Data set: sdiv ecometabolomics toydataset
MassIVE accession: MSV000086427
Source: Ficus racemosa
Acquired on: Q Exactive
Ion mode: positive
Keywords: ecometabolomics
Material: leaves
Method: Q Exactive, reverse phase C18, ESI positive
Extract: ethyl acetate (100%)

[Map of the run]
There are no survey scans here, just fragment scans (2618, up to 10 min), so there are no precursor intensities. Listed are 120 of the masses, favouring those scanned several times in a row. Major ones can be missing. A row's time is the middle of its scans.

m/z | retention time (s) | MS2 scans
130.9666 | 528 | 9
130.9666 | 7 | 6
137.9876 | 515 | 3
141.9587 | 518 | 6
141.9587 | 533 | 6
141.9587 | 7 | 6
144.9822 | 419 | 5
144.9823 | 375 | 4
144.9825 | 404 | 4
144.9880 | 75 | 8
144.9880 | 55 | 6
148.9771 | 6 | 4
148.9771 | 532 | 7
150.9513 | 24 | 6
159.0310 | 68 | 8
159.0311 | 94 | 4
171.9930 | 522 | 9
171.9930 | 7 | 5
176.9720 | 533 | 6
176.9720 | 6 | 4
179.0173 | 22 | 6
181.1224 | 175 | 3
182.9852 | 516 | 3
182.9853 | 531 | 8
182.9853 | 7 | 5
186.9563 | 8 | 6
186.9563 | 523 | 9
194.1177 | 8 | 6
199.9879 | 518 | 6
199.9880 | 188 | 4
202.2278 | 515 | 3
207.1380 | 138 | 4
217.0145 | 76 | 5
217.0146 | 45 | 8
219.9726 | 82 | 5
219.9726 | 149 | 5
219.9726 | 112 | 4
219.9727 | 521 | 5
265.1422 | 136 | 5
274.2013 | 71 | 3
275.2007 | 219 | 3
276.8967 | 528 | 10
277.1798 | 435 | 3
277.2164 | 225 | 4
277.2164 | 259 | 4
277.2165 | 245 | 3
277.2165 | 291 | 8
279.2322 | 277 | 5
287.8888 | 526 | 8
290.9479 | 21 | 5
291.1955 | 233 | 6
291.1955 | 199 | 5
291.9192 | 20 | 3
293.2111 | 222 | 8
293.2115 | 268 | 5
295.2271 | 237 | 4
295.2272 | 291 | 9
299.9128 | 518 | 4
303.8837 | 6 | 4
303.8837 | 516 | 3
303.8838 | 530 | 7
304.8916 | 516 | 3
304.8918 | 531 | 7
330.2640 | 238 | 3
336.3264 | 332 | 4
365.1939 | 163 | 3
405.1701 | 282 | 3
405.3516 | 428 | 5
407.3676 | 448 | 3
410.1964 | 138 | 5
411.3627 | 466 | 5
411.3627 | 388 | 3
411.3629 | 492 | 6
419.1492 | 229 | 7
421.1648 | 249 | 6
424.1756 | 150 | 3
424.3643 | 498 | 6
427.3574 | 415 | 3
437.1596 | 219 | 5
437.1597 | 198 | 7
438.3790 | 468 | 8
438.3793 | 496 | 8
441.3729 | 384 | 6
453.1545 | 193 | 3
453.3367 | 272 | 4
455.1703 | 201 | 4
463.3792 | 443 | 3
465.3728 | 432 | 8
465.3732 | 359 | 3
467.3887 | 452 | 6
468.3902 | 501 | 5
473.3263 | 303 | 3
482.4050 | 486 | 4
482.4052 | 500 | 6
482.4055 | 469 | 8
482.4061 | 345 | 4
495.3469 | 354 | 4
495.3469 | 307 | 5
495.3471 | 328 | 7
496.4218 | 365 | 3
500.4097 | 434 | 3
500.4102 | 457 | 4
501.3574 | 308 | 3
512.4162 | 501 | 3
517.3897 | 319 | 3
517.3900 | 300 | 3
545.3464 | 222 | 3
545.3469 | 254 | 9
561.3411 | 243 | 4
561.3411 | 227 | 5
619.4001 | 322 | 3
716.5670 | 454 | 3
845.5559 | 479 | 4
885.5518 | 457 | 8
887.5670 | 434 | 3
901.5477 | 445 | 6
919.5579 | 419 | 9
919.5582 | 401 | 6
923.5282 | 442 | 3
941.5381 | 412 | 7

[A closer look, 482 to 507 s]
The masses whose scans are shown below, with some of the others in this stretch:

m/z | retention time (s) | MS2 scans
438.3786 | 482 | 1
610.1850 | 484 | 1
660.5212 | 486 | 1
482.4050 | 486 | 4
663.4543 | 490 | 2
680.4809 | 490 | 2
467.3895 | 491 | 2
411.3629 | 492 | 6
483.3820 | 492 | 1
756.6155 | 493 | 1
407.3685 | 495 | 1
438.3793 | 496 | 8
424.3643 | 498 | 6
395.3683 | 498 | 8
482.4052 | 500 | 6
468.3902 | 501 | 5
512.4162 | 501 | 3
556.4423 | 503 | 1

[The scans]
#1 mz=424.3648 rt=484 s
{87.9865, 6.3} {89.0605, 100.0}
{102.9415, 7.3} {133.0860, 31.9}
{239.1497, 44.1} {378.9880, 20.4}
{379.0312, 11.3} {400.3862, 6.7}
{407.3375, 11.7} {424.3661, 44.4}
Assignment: [M+NH4]+ of C22H46O6; probably Laureth-5, CCCCCCCCCCCCOCCOCCOCCOCCOCCO or a near isomer. Likely class: Organooxygen compounds.
Fragment ions:
239.1497 C10H23O6+
407.3375 C22H47O6+ loss of NH3
424.3661 precursor
Chance of each structure for C22H46O6 [M+NH4]+:
Laureth-5, CCCCCCCCCCCCOCCOCCOCCOCCOCCO 0.50
CCCCCCCCCCC(C)OCCOCCOCCOCCOCCO 0.07
CCCCCCCCC(C)CCOCCOCCOCCOCCOCCO 0.06
something else 0.37

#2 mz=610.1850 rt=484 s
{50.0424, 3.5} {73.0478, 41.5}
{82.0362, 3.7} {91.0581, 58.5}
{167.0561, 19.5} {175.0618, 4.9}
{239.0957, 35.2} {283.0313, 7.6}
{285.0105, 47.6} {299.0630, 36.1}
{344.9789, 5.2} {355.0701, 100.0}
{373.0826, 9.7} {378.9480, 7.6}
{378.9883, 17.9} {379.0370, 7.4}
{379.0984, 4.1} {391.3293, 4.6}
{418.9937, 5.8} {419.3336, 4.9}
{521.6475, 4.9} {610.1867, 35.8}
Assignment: Reads as siloxane background ion.

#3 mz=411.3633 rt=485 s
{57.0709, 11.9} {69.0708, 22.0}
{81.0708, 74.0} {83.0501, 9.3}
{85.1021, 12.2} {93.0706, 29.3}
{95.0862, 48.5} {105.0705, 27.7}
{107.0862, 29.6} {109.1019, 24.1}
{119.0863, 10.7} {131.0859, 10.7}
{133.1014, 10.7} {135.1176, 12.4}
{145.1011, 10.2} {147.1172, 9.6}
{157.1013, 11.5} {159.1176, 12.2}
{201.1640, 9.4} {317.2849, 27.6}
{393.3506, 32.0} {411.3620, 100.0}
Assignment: Ion formula probably C29H47O+. Likely class: Steroids and steroid derivatives.
Fragment ions:
57.0709 C4H9+
69.0708 C5H9+
81.0708 C6H9+
83.0501 C5H7O+
85.1021 C6H13+
93.0706 C7H9+
95.0862 C7H11+
105.0705 C8H9+
107.0862 C8H11+
109.1019 C8H13+
119.0863 C9H11+
131.0859 C10H11+
135.1176 C10H15+
145.1011 C11H13+
147.1172 C11H15+
157.1013 C12H13+
159.1176 C12H15+
201.1640 C15H21+
317.2849 C22H37O+ loss of C7H10
411.3620 precursor

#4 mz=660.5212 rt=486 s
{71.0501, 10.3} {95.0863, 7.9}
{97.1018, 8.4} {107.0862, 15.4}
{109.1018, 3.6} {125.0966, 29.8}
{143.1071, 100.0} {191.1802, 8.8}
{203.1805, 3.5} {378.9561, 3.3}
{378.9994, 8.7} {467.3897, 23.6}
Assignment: Formula candidates: C40H70NO6+, score 0.69. If C40H70NO6+: fragment formulas: 467.3897 C32H51O2+, 191.1802 C14H23+, 143.1071 C8H15O2+, 125.0966 C8H13O+, 107.0862 C8H11+, 97.1018 C7H13+, 95.0863 C7H11+, 71.0501 C4H7O+.

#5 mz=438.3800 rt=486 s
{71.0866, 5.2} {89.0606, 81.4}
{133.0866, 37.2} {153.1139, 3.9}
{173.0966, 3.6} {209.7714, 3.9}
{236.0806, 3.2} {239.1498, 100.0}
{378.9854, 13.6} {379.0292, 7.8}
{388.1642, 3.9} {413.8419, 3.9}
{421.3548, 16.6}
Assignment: Likely formula C23H48O6 ([M+NH4]+, ion C23H52NO6+). Likely class: Organooxygen compounds.
Fragment ions:
71.0866 C5H11+
239.1498 C10H23O6+
421.3548 C23H49O6+ loss of NH3
Chance of each structure for C23H48O6 [M+NH4]+:
2-[2-[2-[2-(2-tridecoxyethoxy)ethoxy]ethoxy]ethoxy]ethanol, CCCCCCCCCCCCCOCCOCCOCCOCCOCCO 0.15
CCCCCCCCCCCC(C)OCCOCCOCCOCCOCCO (in silico) 0.05
something else 0.80

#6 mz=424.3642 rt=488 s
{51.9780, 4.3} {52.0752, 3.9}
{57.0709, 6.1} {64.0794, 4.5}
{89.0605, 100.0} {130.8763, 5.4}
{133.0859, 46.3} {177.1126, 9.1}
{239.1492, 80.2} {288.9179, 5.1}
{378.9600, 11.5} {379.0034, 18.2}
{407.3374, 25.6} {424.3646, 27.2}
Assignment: [M+NH4]+ of C22H46O6; probably Laureth-5, CCCCCCCCCCCCOCCOCCOCCOCCOCCO or a near isomer. Likely class: Organooxygen compounds.
Fragment ions:
57.0709 C4H9+
239.1492 C10H23O6+
407.3374 C22H47O6+ loss of NH3
424.3646 precursor
Chance of each structure for C22H46O6 [M+NH4]+:
Laureth-5, CCCCCCCCCCCCOCCOCCOCCOCCOCCO 0.28
CCCCCCCCCCC(C)OCCOCCOCCOCCOCCO 0.17
CCCCCCCCCC(CC)OCCOCCOCCOCCOCCO 0.09
CCCCCCCC(CCCC)OCCOCCOCCOCCOCCO 0.04
something else 0.42

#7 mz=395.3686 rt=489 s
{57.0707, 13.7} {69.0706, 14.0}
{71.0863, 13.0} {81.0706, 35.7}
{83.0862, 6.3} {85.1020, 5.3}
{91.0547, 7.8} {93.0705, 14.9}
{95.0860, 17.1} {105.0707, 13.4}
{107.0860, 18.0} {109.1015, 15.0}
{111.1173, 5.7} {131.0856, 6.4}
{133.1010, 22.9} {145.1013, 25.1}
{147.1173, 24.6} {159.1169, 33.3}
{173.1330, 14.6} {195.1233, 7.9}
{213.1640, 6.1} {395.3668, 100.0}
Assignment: Likely formula C29H50O2 ([M+H-2H2O]+, ion C29H47+). Likely class: Steroids and steroid derivatives.
Fragment ions:
57.0707 C4H9+
69.0706 C5H9+
71.0863 C5H11+
81.0706 C6H9+
83.0862 C6H11+
85.1020 C6H13+
91.0547 C7H7+
93.0705 C7H9+
95.0860 C7H11+
105.0707 C8H9+
107.0860 C8H11+
109.1015 C8H13+
111.1173 C8H15+
131.0856 C10H11+
145.1013 C11H13+
147.1173 C11H15+
159.1169 C12H15+
173.1330 C13H17+
213.1640 C16H21+
395.3668 precursor

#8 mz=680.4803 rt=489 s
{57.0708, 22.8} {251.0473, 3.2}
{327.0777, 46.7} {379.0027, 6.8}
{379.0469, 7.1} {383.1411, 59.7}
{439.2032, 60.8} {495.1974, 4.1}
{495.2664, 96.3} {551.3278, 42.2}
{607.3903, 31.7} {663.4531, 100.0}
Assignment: Ion formula probably C42H67NO4P+. A better scan would help confirm this.

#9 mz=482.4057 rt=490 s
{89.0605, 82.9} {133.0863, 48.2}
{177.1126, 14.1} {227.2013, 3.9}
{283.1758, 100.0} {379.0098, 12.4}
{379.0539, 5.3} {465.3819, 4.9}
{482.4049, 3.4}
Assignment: Likely formula C25H52O7 ([M+NH4]+, ion C25H56NO7+). Likely class: Organooxygen compounds.
Fragment ions:
283.1758 C12H27O7+
465.3819 C25H53O7+ loss of NH3
482.4049 precursor
Chance of each structure for C25H52O7 [M+NH4]+:
CCCCCCCCCCCCCOCCOCCOCCOCCOCCOCCO 0.28
CCCCCCCCCCCC(C)OCCOCCOCCOCCOCCOCCO (in silico) 0.06
something else 0.66

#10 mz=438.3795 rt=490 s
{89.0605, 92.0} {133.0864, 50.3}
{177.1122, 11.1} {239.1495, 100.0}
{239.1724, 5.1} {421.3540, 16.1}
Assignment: Likely formula C23H48O6 ([M+NH4]+, ion C23H52NO6+). Likely class: Organooxygen compounds.
Fragment ions:
239.1495 C10H23O6+
421.3540 C23H49O6+ loss of NH3
Chance of each structure for C23H48O6 [M+NH4]+:
2-[2-[2-[2-(2-tridecoxyethoxy)ethoxy]ethoxy]ethoxy]ethanol, CCCCCCCCCCCCCOCCOCCOCCOCCOCCO 0.13
CCCCCCCCCCCC(C)OCCOCCOCCOCCOCCO (in silico) 0.08
CCCCCCCC(CCCCC)OCCOCCOCCOCCOCCO 0.03
something else 0.76

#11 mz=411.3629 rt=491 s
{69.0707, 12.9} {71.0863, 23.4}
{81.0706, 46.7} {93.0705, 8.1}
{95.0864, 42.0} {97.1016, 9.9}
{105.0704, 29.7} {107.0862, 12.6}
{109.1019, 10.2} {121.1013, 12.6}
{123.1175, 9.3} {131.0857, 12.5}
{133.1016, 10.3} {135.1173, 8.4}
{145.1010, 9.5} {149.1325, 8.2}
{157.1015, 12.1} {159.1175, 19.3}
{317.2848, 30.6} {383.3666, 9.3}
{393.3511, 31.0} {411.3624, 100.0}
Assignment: Ion formula C29H47O+; adduct and structure open.
Fragment ions:
69.0707 C5H9+
71.0863 C5H11+
81.0706 C6H9+
93.0705 C7H9+
95.0864 C7H11+
97.1016 C7H13+
105.0704 C8H9+
107.0862 C8H11+
109.1019 C8H13+
123.1175 C9H15+
131.0857 C10H11+
135.1173 C10H15+
145.1010 C11H13+
149.1325 C11H17+
157.1015 C12H13+
159.1175 C12H15+
317.2848 C22H37O+ loss of C7H10
411.3624 precursor

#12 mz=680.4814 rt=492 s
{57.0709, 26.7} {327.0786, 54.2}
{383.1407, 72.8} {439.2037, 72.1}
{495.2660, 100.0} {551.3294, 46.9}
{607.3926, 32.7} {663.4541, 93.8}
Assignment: Ion formula probably C42H67NO4P+.

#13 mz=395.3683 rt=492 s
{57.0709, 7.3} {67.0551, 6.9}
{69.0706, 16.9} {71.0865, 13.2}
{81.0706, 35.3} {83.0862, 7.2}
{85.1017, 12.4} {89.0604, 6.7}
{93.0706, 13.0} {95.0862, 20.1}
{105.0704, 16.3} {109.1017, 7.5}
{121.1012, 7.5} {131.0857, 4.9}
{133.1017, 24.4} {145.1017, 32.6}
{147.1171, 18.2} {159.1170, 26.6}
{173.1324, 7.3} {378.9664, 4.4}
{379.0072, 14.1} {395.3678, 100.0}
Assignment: Likely formula C29H50O2 ([M+H-2H2O]+, ion C29H47+). Likely class: Steroids and steroid derivatives.
Fragment ions:
57.0709 C4H9+
67.0551 C5H7+
69.0706 C5H9+
71.0865 C5H11+
81.0706 C6H9+
83.0862 C6H11+
85.1017 C6H13+
93.0706 C7H9+
95.0862 C7H11+
105.0704 C8H9+
109.1017 C8H13+
131.0857 C10H11+
145.1017 C11H13+
147.1171 C11H15+
159.1170 C12H15+
173.1324 C13H17+
395.3678 precursor

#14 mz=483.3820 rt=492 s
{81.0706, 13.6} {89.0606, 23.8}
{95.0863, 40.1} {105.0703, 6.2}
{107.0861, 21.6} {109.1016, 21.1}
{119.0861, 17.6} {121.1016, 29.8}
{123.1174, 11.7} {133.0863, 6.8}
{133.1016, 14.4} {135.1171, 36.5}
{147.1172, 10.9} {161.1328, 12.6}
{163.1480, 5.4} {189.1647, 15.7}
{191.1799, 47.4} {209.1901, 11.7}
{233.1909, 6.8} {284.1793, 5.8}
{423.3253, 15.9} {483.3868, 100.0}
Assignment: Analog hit: Katonic acid | CC1(C(=O)O)CCC2(C)CCC3(C)C(=CCC4C5(C)CCC(O)C(C)(C)C5CCC43C)C2C1 | [M+H-H2O]+ | delta +44.0262 | +C2H4O. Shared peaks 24, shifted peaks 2. That gives C32H51O3+. The formula is firmer than the structure.
Fragment ions:
81.0706 C6H9+
95.0863 C7H11+
105.0703 C8H9+
107.0861 C8H11+
109.1016 C8H13+
119.0861 C9H11+
123.1174 C9H15+
135.1171 C10H15+
147.1172 C11H15+
161.1328 C12H17+
163.1480 C12H19+
189.1647 C14H21+
191.1799 C14H23+
233.1909 C16H25O+
483.3868 precursor

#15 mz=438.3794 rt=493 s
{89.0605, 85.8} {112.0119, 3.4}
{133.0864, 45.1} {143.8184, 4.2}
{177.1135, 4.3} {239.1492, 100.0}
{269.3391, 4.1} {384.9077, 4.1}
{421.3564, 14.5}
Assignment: Likely formula C23H48O6 ([M+NH4]+, ion C23H52NO6+). Likely class: Organooxygen compounds.
Fragment ions:
239.1492 C10H23O6+
Chance of each structure for C23H48O6 [M+NH4]+:
2-[2-[2-[2-(2-tridecoxyethoxy)ethoxy]ethoxy]ethoxy]ethanol, CCCCCCCCCCCCCOCCOCCOCCOCCOCCO 0.13
CCCCCCCCCCCC(C)OCCOCCOCCOCCOCCO (in silico) 0.08
CCCCCCCC(CCCCC)OCCOCCOCCOCCOCCO 0.03
something else 0.76

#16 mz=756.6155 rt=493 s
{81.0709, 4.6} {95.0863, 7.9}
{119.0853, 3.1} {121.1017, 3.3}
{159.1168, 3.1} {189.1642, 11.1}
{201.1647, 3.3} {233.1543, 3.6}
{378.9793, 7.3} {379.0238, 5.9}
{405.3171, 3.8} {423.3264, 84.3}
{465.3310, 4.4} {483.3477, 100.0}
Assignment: Formula candidates: C47H82NO6+, score 0.52. The first would be C47H78O6 as [M+NH4]+. If C47H82NO6+: fragments: 483.3477 C31H47O4+, 423.3264 C29H43O2+, 189.1642 C14H21+, 95.0863 C7H11+, 81.0709 C6H9+.

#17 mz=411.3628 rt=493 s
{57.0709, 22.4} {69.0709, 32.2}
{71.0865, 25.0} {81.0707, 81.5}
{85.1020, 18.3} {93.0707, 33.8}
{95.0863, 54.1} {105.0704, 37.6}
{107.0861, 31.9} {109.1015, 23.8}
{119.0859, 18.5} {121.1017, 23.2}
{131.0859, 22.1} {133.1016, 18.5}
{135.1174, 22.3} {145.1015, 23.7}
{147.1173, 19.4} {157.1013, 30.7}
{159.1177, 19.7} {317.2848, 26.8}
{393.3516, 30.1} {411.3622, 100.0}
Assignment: Ion formula C29H47O+; adduct and structure open.
Fragment ions:
57.0709 C4H9+
69.0709 C5H9+
71.0865 C5H11+
81.0707 C6H9+
85.1020 C6H13+
93.0707 C7H9+
95.0863 C7H11+
105.0704 C8H9+
107.0861 C8H11+
109.1015 C8H13+
119.0859 C9H11+
131.0859 C10H11+
135.1174 C10H15+
145.1015 C11H13+
147.1173 C11H15+
157.1013 C12H13+
159.1177 C12H15+
317.2848 C22H37O+ loss of C7H10
411.3622 precursor

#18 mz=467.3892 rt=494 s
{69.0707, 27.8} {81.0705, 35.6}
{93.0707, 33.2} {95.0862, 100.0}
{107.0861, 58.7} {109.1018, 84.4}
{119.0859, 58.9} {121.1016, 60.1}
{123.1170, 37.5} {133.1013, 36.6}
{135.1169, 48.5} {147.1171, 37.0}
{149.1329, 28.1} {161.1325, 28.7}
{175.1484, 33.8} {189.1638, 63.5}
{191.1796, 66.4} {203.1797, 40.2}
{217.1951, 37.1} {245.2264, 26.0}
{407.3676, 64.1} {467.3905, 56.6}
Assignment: Ion formula C32H51O2+; adduct and structure open. Likely class: Prenol lipids.
Fragment ions:
69.0707 C5H9+
81.0705 C6H9+
93.0707 C7H9+
95.0862 C7H11+
107.0861 C8H11+
109.1018 C8H13+
119.0859 C9H11+
123.1170 C9H15+
135.1169 C10H15+
147.1171 C11H15+
149.1329 C11H17+
161.1325 C12H17+
175.1484 C13H19+
189.1638 C14H21+
191.1796 C14H23+
203.1797 C15H23+
217.1951 C16H25+
407.3676 C30H47+ loss of C2H4O2
467.3905 precursor

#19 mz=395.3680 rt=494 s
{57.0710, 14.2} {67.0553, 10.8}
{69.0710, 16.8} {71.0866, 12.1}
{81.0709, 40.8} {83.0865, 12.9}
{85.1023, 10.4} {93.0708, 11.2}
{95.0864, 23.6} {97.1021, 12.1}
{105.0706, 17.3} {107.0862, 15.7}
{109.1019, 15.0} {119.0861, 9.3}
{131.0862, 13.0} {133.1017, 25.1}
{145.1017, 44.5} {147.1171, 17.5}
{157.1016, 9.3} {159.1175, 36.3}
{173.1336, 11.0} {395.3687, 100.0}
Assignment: Likely formula C29H50O2 ([M+H-2H2O]+, ion C29H47+). Likely class: Steroids and steroid derivatives.
Fragment ions:
57.0710 C4H9+
67.0553 C5H7+
69.0710 C5H9+
71.0866 C5H11+
81.0709 C6H9+
83.0865 C6H11+
85.1023 C6H13+
93.0708 C7H9+
95.0864 C7H11+
97.1021 C7H13+
105.0706 C8H9+
107.0862 C8H11+
109.1019 C8H13+
119.0861 C9H11+
131.0862 C10H11+
145.1017 C11H13+
147.1171 C11H15+
157.1016 C12H13+
159.1175 C12H15+
173.1336 C13H17+
395.3687 precursor

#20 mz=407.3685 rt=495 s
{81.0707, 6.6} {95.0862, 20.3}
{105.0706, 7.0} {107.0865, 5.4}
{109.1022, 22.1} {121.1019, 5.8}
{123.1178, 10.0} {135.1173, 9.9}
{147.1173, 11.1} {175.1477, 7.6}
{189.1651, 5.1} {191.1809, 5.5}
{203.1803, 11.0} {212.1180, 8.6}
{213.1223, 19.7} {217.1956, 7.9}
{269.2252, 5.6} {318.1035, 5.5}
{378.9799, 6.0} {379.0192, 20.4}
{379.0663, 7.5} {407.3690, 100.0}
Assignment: Ion formula C30H47+; adduct and structure open. A better scan would help confirm this.
Fragment ions:
81.0707 C6H9+
95.0862 C7H11+
105.0706 C8H9+
107.0865 C8H11+
109.1022 C8H13+
123.1178 C9H15+
135.1173 C10H15+
147.1173 C11H15+
189.1651 C14H21+
191.1809 C14H23+
203.1803 C15H23+
217.1956 C16H25+
407.3690 precursor

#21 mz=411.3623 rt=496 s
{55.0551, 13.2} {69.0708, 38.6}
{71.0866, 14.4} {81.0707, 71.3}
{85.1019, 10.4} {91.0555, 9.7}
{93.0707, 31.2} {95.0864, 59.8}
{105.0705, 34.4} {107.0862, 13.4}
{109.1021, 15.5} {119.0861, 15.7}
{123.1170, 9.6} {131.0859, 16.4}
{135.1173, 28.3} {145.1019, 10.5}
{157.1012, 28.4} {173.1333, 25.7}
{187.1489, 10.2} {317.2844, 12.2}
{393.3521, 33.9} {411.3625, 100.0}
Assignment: Ion formula C29H47O+; adduct and structure open. Likely class: Steroids and steroid derivatives.
Fragment ions:
55.0551 C4H7+
69.0708 C5H9+
71.0866 C5H11+
81.0707 C6H9+
85.1019 C6H13+
91.0555 C7H7+
93.0707 C7H9+
95.0864 C7H11+
105.0705 C8H9+
107.0862 C8H11+
109.1021 C8H13+
119.0861 C9H11+
123.1170 C9H15+
131.0859 C10H11+
135.1173 C10H15+
145.1019 C11H13+
157.1012 C12H13+
173.1333 C13H17+
187.1489 C14H19+
317.2844 C22H37O+ loss of C7H10
393.3521 C29H45+ loss of H2O
411.3625 precursor

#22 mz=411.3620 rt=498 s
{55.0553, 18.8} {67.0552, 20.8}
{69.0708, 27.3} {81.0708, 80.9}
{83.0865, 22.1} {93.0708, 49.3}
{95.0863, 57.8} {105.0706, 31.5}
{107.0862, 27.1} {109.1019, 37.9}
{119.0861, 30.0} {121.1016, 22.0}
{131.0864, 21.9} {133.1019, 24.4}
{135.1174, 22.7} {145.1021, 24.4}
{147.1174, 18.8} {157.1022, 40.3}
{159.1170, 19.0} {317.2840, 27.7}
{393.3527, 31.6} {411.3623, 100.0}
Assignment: Ion formula C29H47O+; adduct and structure open.
Fragment ions:
55.0553 C4H7+
67.0552 C5H7+
69.0708 C5H9+
81.0708 C6H9+
83.0865 C6H11+
93.0708 C7H9+
95.0863 C7H11+
105.0706 C8H9+
107.0862 C8H11+
109.1019 C8H13+
119.0861 C9H11+
131.0864 C10H11+
135.1174 C10H15+
145.1021 C11H13+
147.1174 C11H15+
157.1022 C12H13+
159.1170 C12H15+
393.3527 C29H45+ loss of H2O
411.3623 precursor

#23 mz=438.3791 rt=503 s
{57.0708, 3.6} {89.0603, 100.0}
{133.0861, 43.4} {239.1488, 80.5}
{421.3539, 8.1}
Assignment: Likely formula C23H48O6 ([M+NH4]+, ion C23H52NO6+). Likely class: Organooxygen compounds.
Fragment ions:
421.3539 C23H49O6+ loss of NH3
Chance of each structure for C23H48O6 [M+NH4]+:
2-[2-[2-[2-(2-tridecoxyethoxy)ethoxy]ethoxy]ethoxy]ethanol, CCCCCCCCCCCCCOCCOCCOCCOCCOCCO 0.13
CCCCCCCCCCCC(C)OCCOCCOCCOCCOCCO (in silico) 0.08
CCCCCCCC(CCCCC)OCCOCCOCCOCCOCCO 0.03
something else 0.76

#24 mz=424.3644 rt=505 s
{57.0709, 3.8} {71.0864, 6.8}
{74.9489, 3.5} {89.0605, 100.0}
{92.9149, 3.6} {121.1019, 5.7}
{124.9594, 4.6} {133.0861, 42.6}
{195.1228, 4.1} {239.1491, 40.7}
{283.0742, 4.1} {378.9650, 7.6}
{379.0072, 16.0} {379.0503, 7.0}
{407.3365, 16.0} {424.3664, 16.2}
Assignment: [M+NH4]+ of C22H46O6; probably Laureth-5, CCCCCCCCCCCCOCCOCCOCCOCCOCCO or a near isomer. Likely class: Organooxygen compounds.
Fragment ions:
71.0864 C5H11+
195.1228 C8H19O5+
239.1491 C10H23O6+
424.3664 precursor
Chance of each structure for C22H46O6 [M+NH4]+:
Laureth-5, CCCCCCCCCCCCOCCOCCOCCOCCOCCO 0.27
CCCCCCCCCCC(C)OCCOCCOCCOCCOCCO 0.17
CCCCCCCCCC(CC)OCCOCCOCCOCCOCCO 0.09
CCCCCCCC(CCCC)OCCOCCOCCOCCOCCO 0.04
something else 0.43

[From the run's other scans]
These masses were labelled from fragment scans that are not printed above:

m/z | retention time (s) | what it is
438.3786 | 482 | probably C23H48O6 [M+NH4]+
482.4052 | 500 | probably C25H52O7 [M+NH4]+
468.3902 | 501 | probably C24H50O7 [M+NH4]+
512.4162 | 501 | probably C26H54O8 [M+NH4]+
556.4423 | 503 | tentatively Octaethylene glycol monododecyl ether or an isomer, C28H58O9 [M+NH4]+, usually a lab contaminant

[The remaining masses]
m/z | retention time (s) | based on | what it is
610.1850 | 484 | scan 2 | probably a siloxane background ion
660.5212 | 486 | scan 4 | unknown
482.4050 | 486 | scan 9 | probably C25H52O7 [M+NH4]+
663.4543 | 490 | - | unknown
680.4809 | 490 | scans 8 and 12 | tentatively C42H67NO4P+
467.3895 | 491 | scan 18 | C32H51O2+
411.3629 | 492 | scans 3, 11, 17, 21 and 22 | tentatively C29H47O+
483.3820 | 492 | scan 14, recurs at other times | C32H51O3+ (perhaps background, or a peak's tail)
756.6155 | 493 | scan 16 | unknown
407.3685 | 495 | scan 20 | probably C30H47+
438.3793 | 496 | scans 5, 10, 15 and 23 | probably C23H48O6 [M+NH4]+
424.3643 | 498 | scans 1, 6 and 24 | likely Laureth-5 or an isomer, C22H46O6 [M+NH4]+, usually a lab contaminant
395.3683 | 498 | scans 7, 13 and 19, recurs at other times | probably C29H50O2 [M+H-2H2O]+ (perhaps background, or a peak's tail)